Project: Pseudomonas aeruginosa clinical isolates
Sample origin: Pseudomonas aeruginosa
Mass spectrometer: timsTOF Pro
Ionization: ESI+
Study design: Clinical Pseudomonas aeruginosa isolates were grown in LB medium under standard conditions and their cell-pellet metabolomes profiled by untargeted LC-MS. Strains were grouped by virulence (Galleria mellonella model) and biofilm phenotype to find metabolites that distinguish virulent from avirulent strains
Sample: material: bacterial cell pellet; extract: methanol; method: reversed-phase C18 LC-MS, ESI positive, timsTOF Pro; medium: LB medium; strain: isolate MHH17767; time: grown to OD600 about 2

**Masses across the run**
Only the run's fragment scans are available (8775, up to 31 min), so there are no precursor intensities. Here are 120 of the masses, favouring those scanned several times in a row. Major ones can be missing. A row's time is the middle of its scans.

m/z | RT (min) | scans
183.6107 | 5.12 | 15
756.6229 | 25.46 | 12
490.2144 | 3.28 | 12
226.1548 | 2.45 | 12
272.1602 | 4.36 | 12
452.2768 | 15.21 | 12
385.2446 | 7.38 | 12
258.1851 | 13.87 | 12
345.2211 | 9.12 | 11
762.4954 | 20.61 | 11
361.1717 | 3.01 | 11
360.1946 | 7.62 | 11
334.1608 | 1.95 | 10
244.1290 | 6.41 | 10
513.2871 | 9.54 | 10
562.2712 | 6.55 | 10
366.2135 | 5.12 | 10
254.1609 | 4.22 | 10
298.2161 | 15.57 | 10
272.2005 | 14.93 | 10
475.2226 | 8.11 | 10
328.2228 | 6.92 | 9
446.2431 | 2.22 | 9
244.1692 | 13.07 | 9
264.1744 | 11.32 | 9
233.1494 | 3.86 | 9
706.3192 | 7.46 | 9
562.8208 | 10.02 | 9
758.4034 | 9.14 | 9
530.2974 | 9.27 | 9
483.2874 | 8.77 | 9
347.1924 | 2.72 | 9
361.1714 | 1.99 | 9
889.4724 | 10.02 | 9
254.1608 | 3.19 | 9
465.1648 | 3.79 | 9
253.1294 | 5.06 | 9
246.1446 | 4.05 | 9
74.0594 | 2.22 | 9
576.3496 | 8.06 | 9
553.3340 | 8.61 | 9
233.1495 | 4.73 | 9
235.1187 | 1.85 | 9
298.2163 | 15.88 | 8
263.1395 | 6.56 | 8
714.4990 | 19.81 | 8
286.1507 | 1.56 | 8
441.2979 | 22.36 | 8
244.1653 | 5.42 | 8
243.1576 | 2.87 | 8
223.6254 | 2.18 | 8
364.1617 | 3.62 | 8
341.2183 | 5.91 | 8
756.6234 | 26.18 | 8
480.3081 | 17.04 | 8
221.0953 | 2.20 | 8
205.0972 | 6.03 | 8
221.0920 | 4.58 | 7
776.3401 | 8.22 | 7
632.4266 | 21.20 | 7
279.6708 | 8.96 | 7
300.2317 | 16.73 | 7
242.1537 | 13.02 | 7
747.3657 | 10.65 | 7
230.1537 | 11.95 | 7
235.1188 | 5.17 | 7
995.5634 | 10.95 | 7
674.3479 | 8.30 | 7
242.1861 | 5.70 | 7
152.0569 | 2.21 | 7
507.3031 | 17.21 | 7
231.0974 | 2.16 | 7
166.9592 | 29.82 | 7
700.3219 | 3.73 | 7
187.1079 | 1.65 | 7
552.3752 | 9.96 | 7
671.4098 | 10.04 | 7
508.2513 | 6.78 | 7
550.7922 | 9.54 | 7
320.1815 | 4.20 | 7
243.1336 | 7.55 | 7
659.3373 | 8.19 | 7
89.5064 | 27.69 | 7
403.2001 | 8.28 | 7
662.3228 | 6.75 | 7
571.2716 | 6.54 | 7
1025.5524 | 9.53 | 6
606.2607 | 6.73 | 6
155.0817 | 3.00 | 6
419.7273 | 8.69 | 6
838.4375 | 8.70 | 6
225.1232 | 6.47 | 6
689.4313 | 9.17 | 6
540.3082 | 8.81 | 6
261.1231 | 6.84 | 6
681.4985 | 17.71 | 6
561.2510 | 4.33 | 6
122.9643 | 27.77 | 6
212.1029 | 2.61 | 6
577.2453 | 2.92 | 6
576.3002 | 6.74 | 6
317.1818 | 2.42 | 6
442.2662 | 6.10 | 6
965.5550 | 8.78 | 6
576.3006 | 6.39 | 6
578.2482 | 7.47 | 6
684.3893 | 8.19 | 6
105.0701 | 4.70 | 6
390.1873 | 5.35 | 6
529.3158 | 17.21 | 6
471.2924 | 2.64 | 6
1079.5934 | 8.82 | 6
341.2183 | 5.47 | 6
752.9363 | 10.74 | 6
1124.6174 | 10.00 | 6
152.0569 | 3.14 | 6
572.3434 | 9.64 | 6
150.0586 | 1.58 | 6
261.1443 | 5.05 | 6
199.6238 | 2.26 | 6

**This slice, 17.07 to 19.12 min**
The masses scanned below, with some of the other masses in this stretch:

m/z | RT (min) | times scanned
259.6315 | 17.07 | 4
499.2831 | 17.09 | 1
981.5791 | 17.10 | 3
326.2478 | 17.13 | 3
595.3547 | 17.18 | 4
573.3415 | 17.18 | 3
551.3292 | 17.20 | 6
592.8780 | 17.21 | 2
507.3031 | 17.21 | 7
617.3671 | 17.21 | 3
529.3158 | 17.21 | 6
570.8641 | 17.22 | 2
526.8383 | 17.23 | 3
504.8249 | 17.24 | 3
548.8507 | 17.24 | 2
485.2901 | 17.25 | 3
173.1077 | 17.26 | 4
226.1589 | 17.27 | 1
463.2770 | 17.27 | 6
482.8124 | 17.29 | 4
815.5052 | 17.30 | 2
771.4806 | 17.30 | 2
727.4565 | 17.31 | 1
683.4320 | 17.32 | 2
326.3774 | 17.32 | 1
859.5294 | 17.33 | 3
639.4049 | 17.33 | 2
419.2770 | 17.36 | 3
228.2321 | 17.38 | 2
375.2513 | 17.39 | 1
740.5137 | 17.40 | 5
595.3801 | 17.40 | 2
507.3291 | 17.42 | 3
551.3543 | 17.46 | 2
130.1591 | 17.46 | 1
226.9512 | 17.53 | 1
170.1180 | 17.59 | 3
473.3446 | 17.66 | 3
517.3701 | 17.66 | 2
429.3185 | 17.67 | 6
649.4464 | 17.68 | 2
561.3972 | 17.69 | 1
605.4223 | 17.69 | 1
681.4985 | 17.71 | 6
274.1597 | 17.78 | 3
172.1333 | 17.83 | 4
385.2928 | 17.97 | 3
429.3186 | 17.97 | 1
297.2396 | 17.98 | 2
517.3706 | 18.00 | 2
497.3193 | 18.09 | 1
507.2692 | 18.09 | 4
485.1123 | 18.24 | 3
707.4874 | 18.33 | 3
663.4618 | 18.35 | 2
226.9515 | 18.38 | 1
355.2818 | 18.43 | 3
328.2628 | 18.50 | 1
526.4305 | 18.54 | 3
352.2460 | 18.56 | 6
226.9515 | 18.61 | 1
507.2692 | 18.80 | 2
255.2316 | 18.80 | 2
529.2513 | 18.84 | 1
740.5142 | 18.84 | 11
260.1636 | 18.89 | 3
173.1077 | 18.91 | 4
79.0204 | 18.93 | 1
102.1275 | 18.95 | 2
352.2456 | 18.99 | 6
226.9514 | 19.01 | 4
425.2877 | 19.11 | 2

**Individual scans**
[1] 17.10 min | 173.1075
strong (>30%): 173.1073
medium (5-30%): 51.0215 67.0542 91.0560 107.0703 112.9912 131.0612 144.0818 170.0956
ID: Tentative composition C11H13N2+.

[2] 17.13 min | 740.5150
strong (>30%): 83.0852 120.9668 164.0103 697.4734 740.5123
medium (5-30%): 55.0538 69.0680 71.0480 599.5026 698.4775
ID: Tentatively the lipid PE 34:1 (C39H76NO8P, [M+Na]+). This scan alone may not settle the call.
Peak assignments: 740.5123 precursor; 698.4775 C36H70NNaO8P+ (C3H6 lost); 599.5026 C37H68NaO4+ (C2H8NO4P lost); 83.0852 C6H11+; 55.0538 C4H7+

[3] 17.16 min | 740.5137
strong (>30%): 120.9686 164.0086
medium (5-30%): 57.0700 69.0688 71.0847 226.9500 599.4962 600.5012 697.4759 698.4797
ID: Mass differences fit C2H8NO4P to 599.4962. Low-mass fragments fit 71.0847 C5H11+, 57.0700 C4H9+. No confident formula. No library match.

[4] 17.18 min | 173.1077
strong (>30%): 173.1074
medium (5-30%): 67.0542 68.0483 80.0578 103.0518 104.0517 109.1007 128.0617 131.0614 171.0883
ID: Tentative composition C11H13N2+.

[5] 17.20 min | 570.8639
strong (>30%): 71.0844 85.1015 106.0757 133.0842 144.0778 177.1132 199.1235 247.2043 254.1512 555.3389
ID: Low-mass fragments fit 85.1015 C6H13+. No confident formula. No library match.

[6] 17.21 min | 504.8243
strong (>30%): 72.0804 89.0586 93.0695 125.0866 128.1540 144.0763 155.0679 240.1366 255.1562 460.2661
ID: Low-mass fragments fit 144.0763 C5H10N3O2+, 93.0695 C7H9+, 72.0804 C4H10N+. No confident formula. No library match.

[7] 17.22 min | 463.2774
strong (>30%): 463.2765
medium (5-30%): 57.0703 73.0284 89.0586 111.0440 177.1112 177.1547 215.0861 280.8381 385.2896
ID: Low-mass fragments fit 73.0284 C3H5O2+, 57.0703 C4H9+. No confident formula. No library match.

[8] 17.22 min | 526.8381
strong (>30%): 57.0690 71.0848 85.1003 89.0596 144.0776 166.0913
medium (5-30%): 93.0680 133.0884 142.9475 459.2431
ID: Low-mass fragments fit 89.0596 C4H9O2+, 85.1003 C6H13+, 71.0848 C5H11+. No confident formula. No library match.

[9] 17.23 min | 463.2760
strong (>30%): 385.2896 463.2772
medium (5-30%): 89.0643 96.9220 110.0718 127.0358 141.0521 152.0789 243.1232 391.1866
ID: No confident formula. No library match.

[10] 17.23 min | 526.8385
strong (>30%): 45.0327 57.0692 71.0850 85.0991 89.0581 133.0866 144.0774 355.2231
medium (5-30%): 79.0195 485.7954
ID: Low-mass fragments fit 133.0866 C6H13O3+, 71.0850 C5H11+, 57.0692 C4H9+, 45.0327 C2H5O+. No confident formula. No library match.

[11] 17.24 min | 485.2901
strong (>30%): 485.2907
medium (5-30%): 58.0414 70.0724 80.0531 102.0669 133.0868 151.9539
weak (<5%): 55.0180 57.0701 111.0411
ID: Low-mass fragments fit 133.0868 C6H13O3+, 57.0701 C4H9+, 55.0180 C3H3O+. No confident formula. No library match.

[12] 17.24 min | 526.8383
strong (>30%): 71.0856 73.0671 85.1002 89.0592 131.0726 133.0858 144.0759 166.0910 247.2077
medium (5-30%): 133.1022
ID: Low-mass fragments fit 133.1022 C10H13+, 89.0592 C4H9O2+, 71.0856 C5H11+. No confident formula. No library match.

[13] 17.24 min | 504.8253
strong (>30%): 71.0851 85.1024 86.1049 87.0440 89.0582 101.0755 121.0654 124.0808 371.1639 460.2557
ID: Low-mass fragments fit 121.0654 C8H9O+, 87.0440 C4H7O2+, 71.0851 C5H11+. No confident formula. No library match.

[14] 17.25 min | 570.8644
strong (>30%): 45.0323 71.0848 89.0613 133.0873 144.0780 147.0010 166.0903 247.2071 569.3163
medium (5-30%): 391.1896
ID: Low-mass fragments fit 71.0848 C5H11+. No confident formula. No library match.

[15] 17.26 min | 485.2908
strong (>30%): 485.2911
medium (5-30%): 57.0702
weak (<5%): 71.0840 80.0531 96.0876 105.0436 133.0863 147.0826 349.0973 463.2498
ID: Low-mass fragments fit 133.0863 C6H13O3+, 57.0702 C4H9+. No confident formula. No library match.

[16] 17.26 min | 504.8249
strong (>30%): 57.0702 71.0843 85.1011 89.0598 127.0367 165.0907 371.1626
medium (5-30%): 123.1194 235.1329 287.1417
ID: Low-mass fragments fit 89.0598 C4H9O2+, 85.1011 C6H13+, 57.0702 C4H9+. No confident formula. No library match.

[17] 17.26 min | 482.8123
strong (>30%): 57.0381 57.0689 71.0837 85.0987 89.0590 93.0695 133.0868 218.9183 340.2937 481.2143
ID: Low-mass fragments fit 133.0868 C6H13O3+, 93.0695 C7H9+, 89.0590 C4H9O2+. No confident formula. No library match.

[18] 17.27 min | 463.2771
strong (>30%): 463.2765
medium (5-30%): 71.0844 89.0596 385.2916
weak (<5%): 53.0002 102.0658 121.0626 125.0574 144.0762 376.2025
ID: Low-mass fragments fit 144.0762 C5H10N3O2+, 102.0658 C3H8N3O+, 89.0596 C4H9O2+. No confident formula. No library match.

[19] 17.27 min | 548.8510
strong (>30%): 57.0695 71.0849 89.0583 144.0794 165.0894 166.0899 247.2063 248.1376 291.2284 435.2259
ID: Low-mass fragments fit 71.0849 C5H11+, 57.0695 C4H9+. No confident formula. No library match.

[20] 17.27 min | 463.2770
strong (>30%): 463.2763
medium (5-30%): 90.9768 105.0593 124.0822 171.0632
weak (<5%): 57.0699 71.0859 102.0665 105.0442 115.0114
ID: Low-mass fragments fit 105.0442 C6H5N2+, 71.0859 C5H11+, 57.0699 C4H9+. No confident formula. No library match.

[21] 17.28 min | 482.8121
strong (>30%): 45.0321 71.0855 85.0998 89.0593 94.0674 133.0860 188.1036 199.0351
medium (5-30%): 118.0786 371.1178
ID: Low-mass fragments fit 89.0593 C4H9O2+, 71.0855 C5H11+. No confident formula. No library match.

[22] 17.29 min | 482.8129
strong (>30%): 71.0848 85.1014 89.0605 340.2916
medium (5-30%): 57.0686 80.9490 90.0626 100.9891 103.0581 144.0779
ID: Low-mass fragments fit 89.0605 C4H9O2+, 85.1014 C6H13+, 71.0848 C5H11+. No confident formula. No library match.

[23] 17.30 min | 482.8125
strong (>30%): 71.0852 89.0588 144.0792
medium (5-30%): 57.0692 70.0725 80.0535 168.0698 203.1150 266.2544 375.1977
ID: Low-mass fragments fit 89.0588 C4H9O2+, 71.0852 C5H11+, 57.0692 C4H9+. No confident formula. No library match.

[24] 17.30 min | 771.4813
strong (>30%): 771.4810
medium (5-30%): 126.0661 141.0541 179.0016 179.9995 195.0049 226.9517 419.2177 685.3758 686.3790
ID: Low-mass fragments fit 126.0661 C5H8N3O+. No confident formula. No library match.

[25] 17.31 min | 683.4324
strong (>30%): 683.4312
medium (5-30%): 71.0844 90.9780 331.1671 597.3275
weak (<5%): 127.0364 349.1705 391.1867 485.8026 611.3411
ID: No confident formula. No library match.

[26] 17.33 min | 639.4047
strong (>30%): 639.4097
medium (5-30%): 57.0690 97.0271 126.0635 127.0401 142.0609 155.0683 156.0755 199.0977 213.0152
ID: [M+Na]+ of C33H60O10; a weak lead is Nonoxynol-9, CCCCCCCCCc1ccc(OCCOCCOCCOCCOCCOCCOCCOCCOCCO)cc1 or something close to it. This scan alone may not settle the call.
Peak assignments: 639.4097 precursor; 199.0977 C10H15O4+; 155.0683 C6H12NaO3+; 127.0401 C6H7O3+; 97.0271 C3H6NaO2+; 57.0690 C4H9+
Candidates for C33H60O10 [M+Na]+, with the chance of each: Nonoxynol-9, CCCCCCCCCc1ccc(OCCOCCOCCOCCOCCOCCOCCOCCOCCO)cc1 (35%); other (65%)

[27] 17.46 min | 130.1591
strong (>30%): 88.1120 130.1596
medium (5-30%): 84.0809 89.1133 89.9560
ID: Ion formula C8H20N+; adduct and structure open.
Peak assignments: 130.1596 precursor; 88.1120 C5H14N+ (C3H6 lost)

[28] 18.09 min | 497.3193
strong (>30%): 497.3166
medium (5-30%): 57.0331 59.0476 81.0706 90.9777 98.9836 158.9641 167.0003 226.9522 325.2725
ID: Low-mass fragments fit 81.0706 C6H9+, 57.0331 C3H5O+. No confident formula. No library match.

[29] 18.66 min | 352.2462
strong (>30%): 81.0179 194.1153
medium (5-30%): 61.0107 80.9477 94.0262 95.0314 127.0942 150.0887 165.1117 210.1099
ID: Ion C18H35NNaO4+, likely [M+Na]+ of C18H35NO4; structure open.
Peak assignments: 210.1099 C9H17NNaO3+ (C9H18O lost); 194.1153 C9H17NNaO2+ (C9H18O2 lost); 165.1117 C7H17O4+ (C11H18NNa lost); 150.0887 C7H13NNaO+; 94.0262 C3H5NNaO+
Candidates for C18H35NO4 [M+Na]+, with the chance of each: CCCCCCCCC1OOC(CCCCCCCC(N)=O)O1 (in silico) (19%); other (81%)

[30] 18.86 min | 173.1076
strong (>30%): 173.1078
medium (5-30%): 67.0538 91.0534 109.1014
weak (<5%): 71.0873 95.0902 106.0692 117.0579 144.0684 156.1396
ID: Tentative composition C11H13N2+.

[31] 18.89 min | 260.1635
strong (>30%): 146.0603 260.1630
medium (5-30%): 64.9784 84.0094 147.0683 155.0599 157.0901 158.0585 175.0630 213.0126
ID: Tentatively 2-heptyl-3-hydroxy-4(1H)-Quinolone, CCCCCCCc1nc2ccccc2c(O)c1O (C16H21NO2, [M+H]+).
Peak assignments: 260.1630 precursor; 175.0630 C10H9NO2+•; 147.0683 C9H9NO+•; 146.0603 C9H8NO+ (C7H14O lost)
Candidates for C16H21NO2 [M+H]+, with the chance of each: 2-heptyl-3-hydroxy-4(1H)-Quinolone, CCCCCCCc1nc2ccccc2c(O)c1O (52%); other (48%)

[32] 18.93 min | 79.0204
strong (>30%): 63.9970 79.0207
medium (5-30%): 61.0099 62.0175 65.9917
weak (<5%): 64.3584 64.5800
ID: Ion formula C2H7OS+; adduct and structure open.
Peak assignments: 79.0207 precursor; 61.0099 C2H5S+ (H2O lost)
Candidates for C2H6OS [M+H]+, with the chance of each: Dimethyl sulfoxide, C[S+](C)[O-] (9%); 2-Mercaptoethanol, OCCS (7%); methylsulfanyloxymethane, COSC (4%); C=S(C)O (4%); 1-sulfanylethanol, CC(O)S (4%); other (72%)

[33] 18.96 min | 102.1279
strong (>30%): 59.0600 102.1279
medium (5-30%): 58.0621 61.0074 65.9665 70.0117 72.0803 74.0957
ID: Ion formula C6H16N+; adduct and structure open. This scan alone may not settle the call.

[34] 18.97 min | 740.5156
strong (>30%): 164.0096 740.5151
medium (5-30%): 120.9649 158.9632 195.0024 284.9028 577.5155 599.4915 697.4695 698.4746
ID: No confident formula. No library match.

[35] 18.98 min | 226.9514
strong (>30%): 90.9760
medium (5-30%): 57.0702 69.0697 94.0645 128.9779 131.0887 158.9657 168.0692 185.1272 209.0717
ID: Reads as salt cluster ion. This scan alone may not settle the call.

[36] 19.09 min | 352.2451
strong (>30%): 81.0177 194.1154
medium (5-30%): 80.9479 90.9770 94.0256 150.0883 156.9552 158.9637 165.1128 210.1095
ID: Ion C18H35NNaO4+, likely [M+Na]+ of C18H35NO4; structure open.
Peak assignments: 210.1095 C9H17NNaO3+ (C9H18O lost); 194.1154 C9H17NNaO2+ (C9H18O2 lost); 165.1128 C7H17O4+ (C11H18NNa lost); 150.0883 C7H13NNaO+; 94.0256 C3H5NNaO+
Candidates for C18H35NO4 [M+Na]+, with the chance of each: CCCCCCCCC1OOC(CCCCCCCC(N)=O)O1 (in silico) (19%); other (81%)

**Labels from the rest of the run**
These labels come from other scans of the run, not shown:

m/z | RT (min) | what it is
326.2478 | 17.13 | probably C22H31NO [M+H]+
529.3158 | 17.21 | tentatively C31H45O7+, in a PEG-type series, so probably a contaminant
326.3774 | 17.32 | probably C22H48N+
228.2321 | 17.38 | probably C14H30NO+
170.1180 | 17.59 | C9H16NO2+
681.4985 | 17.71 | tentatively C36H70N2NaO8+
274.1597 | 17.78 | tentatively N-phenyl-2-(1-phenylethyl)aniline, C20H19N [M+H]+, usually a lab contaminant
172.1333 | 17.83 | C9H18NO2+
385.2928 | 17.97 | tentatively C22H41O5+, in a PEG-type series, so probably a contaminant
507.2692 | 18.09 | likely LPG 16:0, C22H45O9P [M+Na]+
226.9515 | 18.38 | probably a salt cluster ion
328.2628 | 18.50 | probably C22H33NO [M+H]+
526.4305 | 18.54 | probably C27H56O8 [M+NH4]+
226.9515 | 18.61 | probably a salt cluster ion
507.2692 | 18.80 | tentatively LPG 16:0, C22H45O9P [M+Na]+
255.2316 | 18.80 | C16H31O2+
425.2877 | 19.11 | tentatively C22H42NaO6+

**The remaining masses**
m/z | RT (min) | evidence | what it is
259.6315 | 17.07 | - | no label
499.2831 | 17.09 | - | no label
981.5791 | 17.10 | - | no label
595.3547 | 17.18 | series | likely an ethoxylated polymer, one of a series 44.026 Da apart in neutral mass
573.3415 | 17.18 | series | likely an ethoxylated polymer, one of a series 44.026 Da apart in neutral mass
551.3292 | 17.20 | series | likely an ethoxylated polymer, one of a series 44.026 Da apart in neutral mass
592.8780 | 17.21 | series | likely an ethoxylated polymer, one of a series 44.026 Da apart in neutral mass
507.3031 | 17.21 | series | likely an ethoxylated polymer, one of a series 44.026 Da apart in neutral mass
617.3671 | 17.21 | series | likely an ethoxylated polymer, one of a series 44.026 Da apart in neutral mass
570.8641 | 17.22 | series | likely an ethoxylated polymer, one of a series 44.026 Da apart in neutral mass
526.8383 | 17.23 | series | likely an ethoxylated polymer, one of a series 44.026 Da apart in neutral mass
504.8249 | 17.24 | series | likely an ethoxylated polymer, one of a series 44.026 Da apart in neutral mass
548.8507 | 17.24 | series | likely an ethoxylated polymer, one of a series 44.026 Da apart in neutral mass
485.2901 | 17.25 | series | likely an ethoxylated polymer, one of a series 44.026 Da apart in neutral mass
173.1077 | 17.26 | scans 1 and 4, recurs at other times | tentatively C11H13N2+ (perhaps background, or a peak's tail)
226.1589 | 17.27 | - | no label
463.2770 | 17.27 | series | likely an ethoxylated polymer, one of a series 44.026 Da apart in neutral mass
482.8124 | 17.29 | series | likely an ethoxylated polymer, one of a series 44.026 Da apart in neutral mass
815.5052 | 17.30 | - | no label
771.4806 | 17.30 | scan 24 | no label
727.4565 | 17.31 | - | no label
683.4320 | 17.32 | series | likely an ethoxylated polymer, one of a series 44.026 Da apart in neutral mass
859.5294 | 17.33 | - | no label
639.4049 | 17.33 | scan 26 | tentatively Nonoxynol-9 or an isomer, C33H60O10 [M+Na]+, usually a lab contaminant
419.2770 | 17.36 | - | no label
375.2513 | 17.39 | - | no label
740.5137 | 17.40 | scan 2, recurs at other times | tentatively PE 34:1, C39H76NO8P [M+Na]+ (perhaps background, or a peak's tail)
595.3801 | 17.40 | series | likely an ethoxylated polymer, one of a series 44.026 Da apart in neutral mass
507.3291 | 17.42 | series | likely an ethoxylated polymer, one of a series 44.026 Da apart in neutral mass
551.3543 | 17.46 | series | likely an ethoxylated polymer, one of a series 44.026 Da apart in neutral mass
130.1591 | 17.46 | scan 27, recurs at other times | C8H20N+ (perhaps background, or a peak's tail)
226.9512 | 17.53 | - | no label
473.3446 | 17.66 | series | likely an ethoxylated polymer, one of a series 44.026 Da apart in neutral mass
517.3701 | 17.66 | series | likely an ethoxylated polymer, one of a series 44.026 Da apart in neutral mass
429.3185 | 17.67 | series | likely an ethoxylated polymer, one of a series 44.026 Da apart in neutral mass
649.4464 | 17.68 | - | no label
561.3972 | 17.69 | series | likely an ethoxylated polymer, one of a series 44.026 Da apart in neutral mass
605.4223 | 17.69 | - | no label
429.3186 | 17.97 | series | likely an ethoxylated polymer, one of a series 44.026 Da apart in neutral mass
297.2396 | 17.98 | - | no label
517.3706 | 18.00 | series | likely an ethoxylated polymer, one of a series 44.026 Da apart in neutral mass
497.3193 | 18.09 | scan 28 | no label
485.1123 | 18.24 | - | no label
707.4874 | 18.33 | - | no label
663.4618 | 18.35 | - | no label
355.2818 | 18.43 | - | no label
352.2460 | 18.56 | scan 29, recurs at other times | probably C18H35NO4 [M+Na]+ (perhaps background, or a peak's tail)
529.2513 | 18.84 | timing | probably [M+2Na-H]+ of the molecule that gives 507.2692 (tentatively LPG 16:0)
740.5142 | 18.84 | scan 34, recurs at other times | no label (perhaps background, or a peak's tail)
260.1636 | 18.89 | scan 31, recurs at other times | tentatively 2-heptyl-3-hydroxy-4(1H)-Quinolone, C16H21NO2 [M+H]+ (perhaps background, or a peak's tail)
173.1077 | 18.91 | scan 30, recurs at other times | tentatively C11H13N2+ (perhaps background, or a peak's tail)
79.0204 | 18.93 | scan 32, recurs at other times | C2H7OS+ (perhaps background, or a peak's tail)
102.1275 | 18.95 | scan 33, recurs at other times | probably C6H16N+ (perhaps background, or a peak's tail)
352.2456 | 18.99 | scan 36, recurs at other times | probably C18H35NO4 [M+Na]+ (perhaps background, or a peak's tail)
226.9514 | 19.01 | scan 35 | probably a salt cluster ion

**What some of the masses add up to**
- At 18.80 min, 2 masses probably come from one molecule, tentatively LPG 16:0 (C22H45O9P): 507.2692 [M+Na]+ and 529.2513 [M+2Na-H]+.